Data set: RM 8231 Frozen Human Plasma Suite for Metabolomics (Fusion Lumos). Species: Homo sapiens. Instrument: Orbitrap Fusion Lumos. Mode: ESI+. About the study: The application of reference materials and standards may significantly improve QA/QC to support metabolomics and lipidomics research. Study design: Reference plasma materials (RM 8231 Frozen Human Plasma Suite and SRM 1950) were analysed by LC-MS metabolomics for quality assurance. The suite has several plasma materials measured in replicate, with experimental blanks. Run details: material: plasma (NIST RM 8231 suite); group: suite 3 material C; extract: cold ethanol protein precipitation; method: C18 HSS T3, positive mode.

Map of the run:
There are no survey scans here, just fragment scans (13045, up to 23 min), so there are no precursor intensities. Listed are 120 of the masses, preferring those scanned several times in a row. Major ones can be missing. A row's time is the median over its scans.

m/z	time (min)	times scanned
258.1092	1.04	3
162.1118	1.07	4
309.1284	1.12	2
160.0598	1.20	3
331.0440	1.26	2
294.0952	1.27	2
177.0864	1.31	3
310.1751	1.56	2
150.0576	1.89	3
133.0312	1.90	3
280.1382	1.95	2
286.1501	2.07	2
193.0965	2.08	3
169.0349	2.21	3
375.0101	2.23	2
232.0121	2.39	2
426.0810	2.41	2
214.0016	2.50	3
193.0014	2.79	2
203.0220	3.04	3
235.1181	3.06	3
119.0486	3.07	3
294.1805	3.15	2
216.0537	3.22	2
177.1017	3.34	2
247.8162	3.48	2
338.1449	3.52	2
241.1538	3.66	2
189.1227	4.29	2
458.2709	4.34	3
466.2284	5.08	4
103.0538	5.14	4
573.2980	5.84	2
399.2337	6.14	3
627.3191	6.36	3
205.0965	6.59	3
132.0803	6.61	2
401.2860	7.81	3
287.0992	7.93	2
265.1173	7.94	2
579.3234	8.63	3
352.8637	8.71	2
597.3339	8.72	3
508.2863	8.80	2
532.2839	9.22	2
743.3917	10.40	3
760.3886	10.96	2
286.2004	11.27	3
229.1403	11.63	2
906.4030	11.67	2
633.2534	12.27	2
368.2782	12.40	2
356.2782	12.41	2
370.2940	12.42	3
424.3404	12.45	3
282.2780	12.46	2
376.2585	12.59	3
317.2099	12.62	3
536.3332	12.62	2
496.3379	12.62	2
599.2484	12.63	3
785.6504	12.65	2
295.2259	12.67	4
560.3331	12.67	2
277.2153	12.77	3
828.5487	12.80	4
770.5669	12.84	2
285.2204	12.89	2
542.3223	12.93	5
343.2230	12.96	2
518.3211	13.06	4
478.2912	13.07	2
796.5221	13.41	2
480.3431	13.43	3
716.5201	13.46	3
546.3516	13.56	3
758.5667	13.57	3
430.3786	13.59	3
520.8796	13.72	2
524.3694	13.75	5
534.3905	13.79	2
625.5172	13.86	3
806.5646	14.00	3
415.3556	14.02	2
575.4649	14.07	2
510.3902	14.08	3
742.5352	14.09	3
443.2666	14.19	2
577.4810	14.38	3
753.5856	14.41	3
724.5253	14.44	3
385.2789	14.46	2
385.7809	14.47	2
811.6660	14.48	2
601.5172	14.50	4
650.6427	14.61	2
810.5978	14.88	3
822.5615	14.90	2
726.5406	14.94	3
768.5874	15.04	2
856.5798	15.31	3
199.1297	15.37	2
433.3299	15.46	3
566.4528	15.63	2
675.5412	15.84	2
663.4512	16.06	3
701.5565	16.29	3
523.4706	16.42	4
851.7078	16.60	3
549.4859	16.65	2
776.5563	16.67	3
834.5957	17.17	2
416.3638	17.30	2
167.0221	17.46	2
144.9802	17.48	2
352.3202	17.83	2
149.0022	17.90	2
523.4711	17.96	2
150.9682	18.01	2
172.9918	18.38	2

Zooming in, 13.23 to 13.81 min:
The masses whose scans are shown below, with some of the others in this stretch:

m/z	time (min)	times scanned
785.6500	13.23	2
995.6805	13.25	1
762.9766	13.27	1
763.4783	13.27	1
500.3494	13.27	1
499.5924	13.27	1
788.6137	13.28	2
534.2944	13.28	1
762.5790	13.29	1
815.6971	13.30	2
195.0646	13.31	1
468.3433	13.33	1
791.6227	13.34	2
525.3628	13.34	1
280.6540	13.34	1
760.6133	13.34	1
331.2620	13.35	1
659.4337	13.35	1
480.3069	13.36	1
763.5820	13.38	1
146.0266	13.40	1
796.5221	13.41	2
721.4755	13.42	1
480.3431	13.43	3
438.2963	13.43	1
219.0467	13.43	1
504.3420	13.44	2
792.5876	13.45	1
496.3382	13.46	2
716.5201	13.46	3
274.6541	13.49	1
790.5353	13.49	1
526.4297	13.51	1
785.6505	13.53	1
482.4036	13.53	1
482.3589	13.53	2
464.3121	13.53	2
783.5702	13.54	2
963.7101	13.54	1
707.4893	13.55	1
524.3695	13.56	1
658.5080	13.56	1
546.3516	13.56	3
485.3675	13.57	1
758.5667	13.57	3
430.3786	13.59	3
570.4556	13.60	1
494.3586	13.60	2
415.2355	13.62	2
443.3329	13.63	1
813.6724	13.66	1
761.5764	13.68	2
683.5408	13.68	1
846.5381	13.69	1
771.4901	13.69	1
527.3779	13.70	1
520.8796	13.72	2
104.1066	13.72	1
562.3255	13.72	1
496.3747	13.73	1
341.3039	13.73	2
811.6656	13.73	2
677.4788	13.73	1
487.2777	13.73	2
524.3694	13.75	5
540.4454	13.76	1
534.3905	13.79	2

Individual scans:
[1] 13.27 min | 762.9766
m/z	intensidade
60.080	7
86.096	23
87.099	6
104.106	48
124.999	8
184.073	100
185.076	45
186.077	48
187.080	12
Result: Fragments with one fitting formula: 104.106 C5H14NO+, 86.096 C5H12N+, 60.080 C3H10N+. Formula: undetermined. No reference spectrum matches.

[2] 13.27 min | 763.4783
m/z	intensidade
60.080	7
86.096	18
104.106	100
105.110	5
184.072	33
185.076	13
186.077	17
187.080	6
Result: Fragments with one fitting formula: 104.106 C5H14NO+, 86.096 C5H12N+, 60.080 C3H10N+. Formula: undetermined. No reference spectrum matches.

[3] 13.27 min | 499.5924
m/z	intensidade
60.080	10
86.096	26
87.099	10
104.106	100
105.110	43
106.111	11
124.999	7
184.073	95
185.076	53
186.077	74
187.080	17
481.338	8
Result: Fragments with one fitting formula: 104.106 C5H14NO+, 86.096 C5H12N+, 60.080 C3H10N+. Formula: undetermined. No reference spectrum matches.

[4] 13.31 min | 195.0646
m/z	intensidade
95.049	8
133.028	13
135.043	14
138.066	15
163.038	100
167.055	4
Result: Likely Dimethyl phthalate, COC(=O)c1ccccc1C(=O)OC or a close isomer (C10H10O4, [M+H]+). Confidence 0.70. Likely class: Benzene and substituted derivatives.
Ranked candidates for C10H10O4 [M+H]+:
- Dimethyl phthalate, COC(=O)c1ccccc1C(=O)OC 0.40
- 3,3-dimethoxy-2-benzofuran-1-one, COC1(OC)OC(=O)c2ccccc21 0.03
- other 0.57
Peak formulas, by exact mass:
- 95.049: C6H7O+ (C4H4O3 lost)
- 133.028: C8H5O2+ (C2H6O2 lost)
- 135.043: C8H7O2+ (C2H4O2 lost)
- 138.066: C8H10O2+•
- 163.038: C9H7O3+ (CH4O lost)

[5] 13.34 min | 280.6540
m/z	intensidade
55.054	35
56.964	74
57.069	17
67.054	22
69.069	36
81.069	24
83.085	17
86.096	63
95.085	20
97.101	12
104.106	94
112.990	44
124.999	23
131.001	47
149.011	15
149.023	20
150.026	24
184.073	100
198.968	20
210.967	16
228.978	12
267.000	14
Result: Fragments with one fitting formula: 69.069 C5H9+, 67.054 C5H7+, 57.069 C4H9+, 55.054 C4H7+. Formula: undetermined. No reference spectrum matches.

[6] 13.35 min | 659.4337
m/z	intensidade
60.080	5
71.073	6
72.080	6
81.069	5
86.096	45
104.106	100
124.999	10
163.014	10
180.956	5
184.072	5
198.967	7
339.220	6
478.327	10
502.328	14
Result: Fragments with one fitting formula: 104.106 C5H14NO+, 86.096 C5H12N+, 72.080 C4H10N+, 60.080 C3H10N+. Formula: undetermined. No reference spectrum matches.

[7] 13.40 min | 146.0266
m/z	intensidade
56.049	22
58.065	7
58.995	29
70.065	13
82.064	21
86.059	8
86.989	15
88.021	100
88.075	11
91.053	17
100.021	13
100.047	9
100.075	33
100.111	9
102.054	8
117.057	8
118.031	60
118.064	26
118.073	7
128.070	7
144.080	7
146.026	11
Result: Likely formula C5H7NO2S ([M+H]+, ion C5H8NO2S+). Confidence 0.77.
Ranked candidates for C5H7NO2S [M+H]+:
- 2-oxo-2-(1,3-thiazolidin-4-yl)acetaldehyde, O=CC(=O)C1CSCN1 0.06
- 2-oxo-2-(1,3-thiazolidin-5-yl)acetaldehyde, O=CC(=O)C1CNCS1 0.06
- other 0.88
Peak formulas, by exact mass:
- 56.049: C3H6N+ (C2H2O2S lost)
- 58.065: C3H8N+ (C2O2S lost)
- 58.995: C2H3S+ (C3H5NO2 lost)
- 70.065: C4H8N+ (CO2S lost)
- 82.064: C5H8N+ (O2S lost)
- 86.059: C4H8NO+ (COS lost)
- 86.989: C3H3OS+ (C2H5NO lost)
- 88.021: C3H6NS+ (C2H2O2 lost)
- 100.021: C4H6NS+ (CH2O2 lost)
- 102.054: C4H8NO2+ (CS lost)
- 118.031: C4H8NOS+ (CO lost)
- 146.026: C5H8NO2S+ precursor

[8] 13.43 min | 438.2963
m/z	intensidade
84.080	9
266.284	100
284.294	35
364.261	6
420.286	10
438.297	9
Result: Composition C21H45NO6P+; not identified further.

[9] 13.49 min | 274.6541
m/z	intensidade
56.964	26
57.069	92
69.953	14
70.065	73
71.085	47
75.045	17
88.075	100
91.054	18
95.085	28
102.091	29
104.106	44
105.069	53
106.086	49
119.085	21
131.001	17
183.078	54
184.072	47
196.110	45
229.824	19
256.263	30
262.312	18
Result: Fragments with one fitting formula: 71.085 C5H11+, 70.065 C4H8N+, 57.069 C4H9+. Formula: undetermined. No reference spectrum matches.

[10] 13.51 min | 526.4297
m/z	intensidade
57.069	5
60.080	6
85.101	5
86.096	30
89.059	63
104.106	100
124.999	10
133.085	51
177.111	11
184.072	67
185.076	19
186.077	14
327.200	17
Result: Fragments with one fitting formula: 133.085 C6H13O3+, 104.106 C5H14NO+, 89.059 C4H9O2+, 86.096 C5H12N+, 60.080 C3H10N+. Formula: undetermined. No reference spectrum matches.

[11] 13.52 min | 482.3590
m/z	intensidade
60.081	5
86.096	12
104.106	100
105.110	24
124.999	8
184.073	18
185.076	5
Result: LPC O-16:0, C24H52NO6P, [M+H]+ (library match). Compound class: ether lysophosphatidylcholine.
Peak formulas, by exact mass:
- 60.081: C3H10N+
- 86.096: C5H12N+
- 104.106: C5H14NO+
- 124.999: C2H6O4P+
- 184.073: C5H15NO4P+

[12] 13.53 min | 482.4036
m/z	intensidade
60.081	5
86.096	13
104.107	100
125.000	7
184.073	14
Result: Best ion formula, uncertain: C25H56NO7+. Confidence 0.75.

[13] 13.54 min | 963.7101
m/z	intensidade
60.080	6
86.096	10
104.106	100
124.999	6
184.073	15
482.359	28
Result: Appears at about the same time as scan 11, and the two masses fit one molecule, C24H52NO6P, as [M+H]+ there and [2M+H]+ here. That would make the ion C48H105N2O12P2+.
Peak formulas, by exact mass:
- 60.080: C3H10N+
- 86.096: C5H12N+
- 104.106: C5H14NO+
- 124.999: C2H6O4P+
- 184.073: C5H15NO4P+
- 482.359: C31H48NO3+

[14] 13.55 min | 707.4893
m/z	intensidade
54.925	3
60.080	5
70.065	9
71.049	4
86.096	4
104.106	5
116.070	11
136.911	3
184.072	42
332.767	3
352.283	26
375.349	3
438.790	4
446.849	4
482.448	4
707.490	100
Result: Fragments with one fitting formula: 116.070 C5H10NO2+, 104.106 C5H14NO+, 86.096 C5H12N+, 71.049 C4H7O+, 70.065 C4H8N+, 60.080 C3H10N+. Formula: undetermined. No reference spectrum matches.

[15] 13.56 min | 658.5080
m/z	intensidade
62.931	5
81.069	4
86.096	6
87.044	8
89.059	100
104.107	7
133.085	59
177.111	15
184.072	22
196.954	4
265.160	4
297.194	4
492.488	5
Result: Likely formula C33H68O11 ([M+NH4]+, ion C33H72NO11+). Confidence 0.75. Likely class: Organooxygen compounds.
Ranked candidates for C33H68O11 [M+NH4]+:
- C13-Alcohol-10-ethoxylate, CCCCCCCCCCCCCOCCOCCOCCOCCOCCOCCOCCOCCOCCOCCO 0.22
- CCCCCCCCCCCC(C)OCCOCCOCCOCCOCCOCCOCCOCCOCCOCCO 0.20
- CC(C)CCCCCCCCCCOCCOCCOCCOCCOCCOCCOCCOCCOCCOCCO 0.05
- other 0.53
Peak formulas, by exact mass:
- 81.069: C6H9+
- 87.044: C4H7O2+
- 89.059: C4H9O2+
- 133.085: C6H13O3+
- 177.111: C8H17O4+

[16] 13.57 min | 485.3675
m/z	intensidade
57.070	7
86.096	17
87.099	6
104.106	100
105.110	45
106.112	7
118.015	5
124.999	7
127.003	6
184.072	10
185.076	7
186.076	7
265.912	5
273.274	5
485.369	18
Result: Fragments with one fitting formula: 104.106 C5H14NO+, 86.096 C5H12N+, 57.070 C4H9+. Formula: undetermined. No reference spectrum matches.

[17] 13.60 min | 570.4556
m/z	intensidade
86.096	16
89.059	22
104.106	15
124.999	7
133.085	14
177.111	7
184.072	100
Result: Fragments with one fitting formula: 133.085 C6H13O3+, 104.106 C5H14NO+, 89.059 C4H9O2+, 86.096 C5H12N+. Formula: undetermined. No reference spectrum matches.

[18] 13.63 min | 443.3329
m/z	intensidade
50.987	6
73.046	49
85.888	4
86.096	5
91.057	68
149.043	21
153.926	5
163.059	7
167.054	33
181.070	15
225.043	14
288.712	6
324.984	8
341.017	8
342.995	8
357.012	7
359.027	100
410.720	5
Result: Reads as siloxane background ion. Confidence 0.95.

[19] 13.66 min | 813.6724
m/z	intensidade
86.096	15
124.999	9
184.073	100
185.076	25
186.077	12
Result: Best ion formula, uncertain: C47H92N2O6P+. The selected precursor is its M+2 isotope peak. Confidence 0.50.

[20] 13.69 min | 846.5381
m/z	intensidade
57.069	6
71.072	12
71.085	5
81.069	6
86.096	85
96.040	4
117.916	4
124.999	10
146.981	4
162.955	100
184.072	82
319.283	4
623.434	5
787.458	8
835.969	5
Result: Fragments with one fitting formula: 86.096 C5H12N+, 81.069 C6H9+, 57.069 C4H9+. Formula: undetermined. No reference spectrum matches.

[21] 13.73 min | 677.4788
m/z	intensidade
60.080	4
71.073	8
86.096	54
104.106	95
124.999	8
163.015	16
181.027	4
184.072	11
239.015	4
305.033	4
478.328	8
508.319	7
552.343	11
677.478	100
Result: Fragments with one fitting formula: 104.106 C5H14NO+, 86.096 C5H12N+. Formula: undetermined. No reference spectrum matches.

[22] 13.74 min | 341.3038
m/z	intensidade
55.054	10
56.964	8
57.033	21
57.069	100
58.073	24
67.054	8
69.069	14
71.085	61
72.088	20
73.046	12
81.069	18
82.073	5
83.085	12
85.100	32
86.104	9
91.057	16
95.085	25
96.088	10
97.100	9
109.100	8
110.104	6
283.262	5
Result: Likely the lipid MG 18:0 (C21H42O4, [M+H-H2O]+). Confidence 0.78.
Peak formulas, by exact mass:
- 55.054: C4H7+
- 57.033: C3H5O+
- 57.069: C4H9+
- 67.054: C5H7+
- 69.069: C5H9+
- 71.085: C5H11+
- 81.069: C6H9+
- 83.085: C6H11+
- 85.100: C6H13+
- 95.085: C7H11+
- 97.100: C7H13+
- 109.100: C8H13+
- 283.262: C18H35O2+ (C3H6O lost)

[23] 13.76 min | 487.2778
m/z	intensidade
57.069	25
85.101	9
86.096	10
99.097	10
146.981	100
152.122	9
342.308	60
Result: Best ion formula, uncertain: C23H45NaO7P+. Confidence 0.78. Likely class: Glycerophospholipids. Possibly formed in the source.
Peak formulas, by exact mass:
- 57.069: C4H9+
- 85.101: C6H13+
- 146.981: C2H5NaO4P+

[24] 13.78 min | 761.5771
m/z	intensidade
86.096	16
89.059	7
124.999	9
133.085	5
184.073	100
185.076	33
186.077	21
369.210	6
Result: Best ion formula, uncertain: C41H82N2O8P+. Another ion of the same compound would help confirm this. Confidence 0.51.
Peak formulas, by exact mass:
- 86.096: C5H12N+
- 124.999: C2H6O4P+
- 184.073: C5H15NO4P+

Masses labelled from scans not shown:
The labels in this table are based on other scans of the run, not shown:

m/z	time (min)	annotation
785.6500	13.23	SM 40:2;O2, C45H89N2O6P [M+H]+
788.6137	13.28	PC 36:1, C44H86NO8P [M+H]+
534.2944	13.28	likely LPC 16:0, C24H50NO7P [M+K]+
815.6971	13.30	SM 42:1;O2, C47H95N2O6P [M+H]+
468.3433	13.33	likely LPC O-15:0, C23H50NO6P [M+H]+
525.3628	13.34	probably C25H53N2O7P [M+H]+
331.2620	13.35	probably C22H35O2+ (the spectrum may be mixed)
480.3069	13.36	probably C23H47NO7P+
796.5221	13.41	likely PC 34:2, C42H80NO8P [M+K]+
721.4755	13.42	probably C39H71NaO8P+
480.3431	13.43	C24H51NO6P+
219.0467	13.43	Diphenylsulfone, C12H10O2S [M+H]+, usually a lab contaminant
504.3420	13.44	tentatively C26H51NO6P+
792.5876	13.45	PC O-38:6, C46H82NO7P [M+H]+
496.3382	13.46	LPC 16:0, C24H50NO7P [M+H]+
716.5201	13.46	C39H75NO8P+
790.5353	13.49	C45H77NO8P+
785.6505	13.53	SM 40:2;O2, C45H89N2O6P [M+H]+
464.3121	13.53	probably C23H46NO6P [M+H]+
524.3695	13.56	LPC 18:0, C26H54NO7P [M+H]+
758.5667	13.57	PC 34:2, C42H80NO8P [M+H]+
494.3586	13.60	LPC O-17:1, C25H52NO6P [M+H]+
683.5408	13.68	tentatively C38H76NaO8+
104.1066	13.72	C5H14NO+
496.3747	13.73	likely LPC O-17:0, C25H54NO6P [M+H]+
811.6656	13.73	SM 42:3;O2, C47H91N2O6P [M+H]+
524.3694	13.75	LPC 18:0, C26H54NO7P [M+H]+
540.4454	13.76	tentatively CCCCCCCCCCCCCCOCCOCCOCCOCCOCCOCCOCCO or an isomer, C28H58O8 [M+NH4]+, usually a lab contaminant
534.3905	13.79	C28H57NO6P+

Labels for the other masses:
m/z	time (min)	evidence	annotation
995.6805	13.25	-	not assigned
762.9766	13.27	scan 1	not assigned
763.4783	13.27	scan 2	not assigned
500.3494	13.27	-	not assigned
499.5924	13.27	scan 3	not assigned
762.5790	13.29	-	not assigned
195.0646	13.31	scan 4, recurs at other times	likely Dimethyl phthalate or an isomer, C10H10O4 [M+H]+, usually a lab contaminant (perhaps background, or a peak's tail)
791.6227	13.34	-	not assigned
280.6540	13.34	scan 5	not assigned
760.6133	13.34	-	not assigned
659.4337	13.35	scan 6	not assigned
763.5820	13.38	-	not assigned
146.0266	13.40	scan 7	probably C5H7NO2S [M+H]+
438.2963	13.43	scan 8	probably C21H45NO6P+
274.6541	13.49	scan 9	not assigned
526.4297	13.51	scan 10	not assigned
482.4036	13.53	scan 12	tentatively C25H56NO7+
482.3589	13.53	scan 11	putatively LPC O-16:0, C24H52NO6P [M+H]+
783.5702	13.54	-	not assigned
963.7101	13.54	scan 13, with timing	probably [2M+H]+ of the molecule that gives 482.3589 (putatively LPC O-16:0)
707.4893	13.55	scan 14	not assigned
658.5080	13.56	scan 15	probably C33H68O11 [M+NH4]+
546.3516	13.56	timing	probably [M+Na]+ of the molecule that gives 524.3695 (LPC 18:0)
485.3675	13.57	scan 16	not assigned
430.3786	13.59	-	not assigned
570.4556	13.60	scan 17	not assigned
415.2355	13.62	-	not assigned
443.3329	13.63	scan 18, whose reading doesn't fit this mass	not assigned
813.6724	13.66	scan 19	perhaps an isotope peak of C47H92N2O6P+
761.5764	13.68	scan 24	tentatively C41H82N2O8P+
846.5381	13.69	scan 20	not assigned
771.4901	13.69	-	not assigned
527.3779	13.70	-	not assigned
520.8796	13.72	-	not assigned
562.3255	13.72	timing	probably [M+K]+ of the molecule that gives 524.3694 (LPC 18:0)
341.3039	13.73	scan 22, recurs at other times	likely MG 18:0, C21H42O4 [M+H-H2O]+ (perhaps background, or a peak's tail)
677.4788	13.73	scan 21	not assigned
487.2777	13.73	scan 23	tentatively C23H45NaO7P+

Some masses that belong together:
- At 13.53 min, 2 masses probably come from one molecule, putatively LPC O-16:0 (C24H52NO6P): 482.3589 [M+H]+ and 963.7101 [2M+H]+.
- At 13.56 min, 2 masses probably come from one molecule, LPC 18:0 (C26H54NO7P): 524.3695 [M+H]+ and 546.3516 [M+Na]+.
- At 13.75 min, 2 masses probably come from one molecule, LPC 18:0 (C26H54NO7P): 524.3694 [M+H]+ and 562.3255 [M+K]+.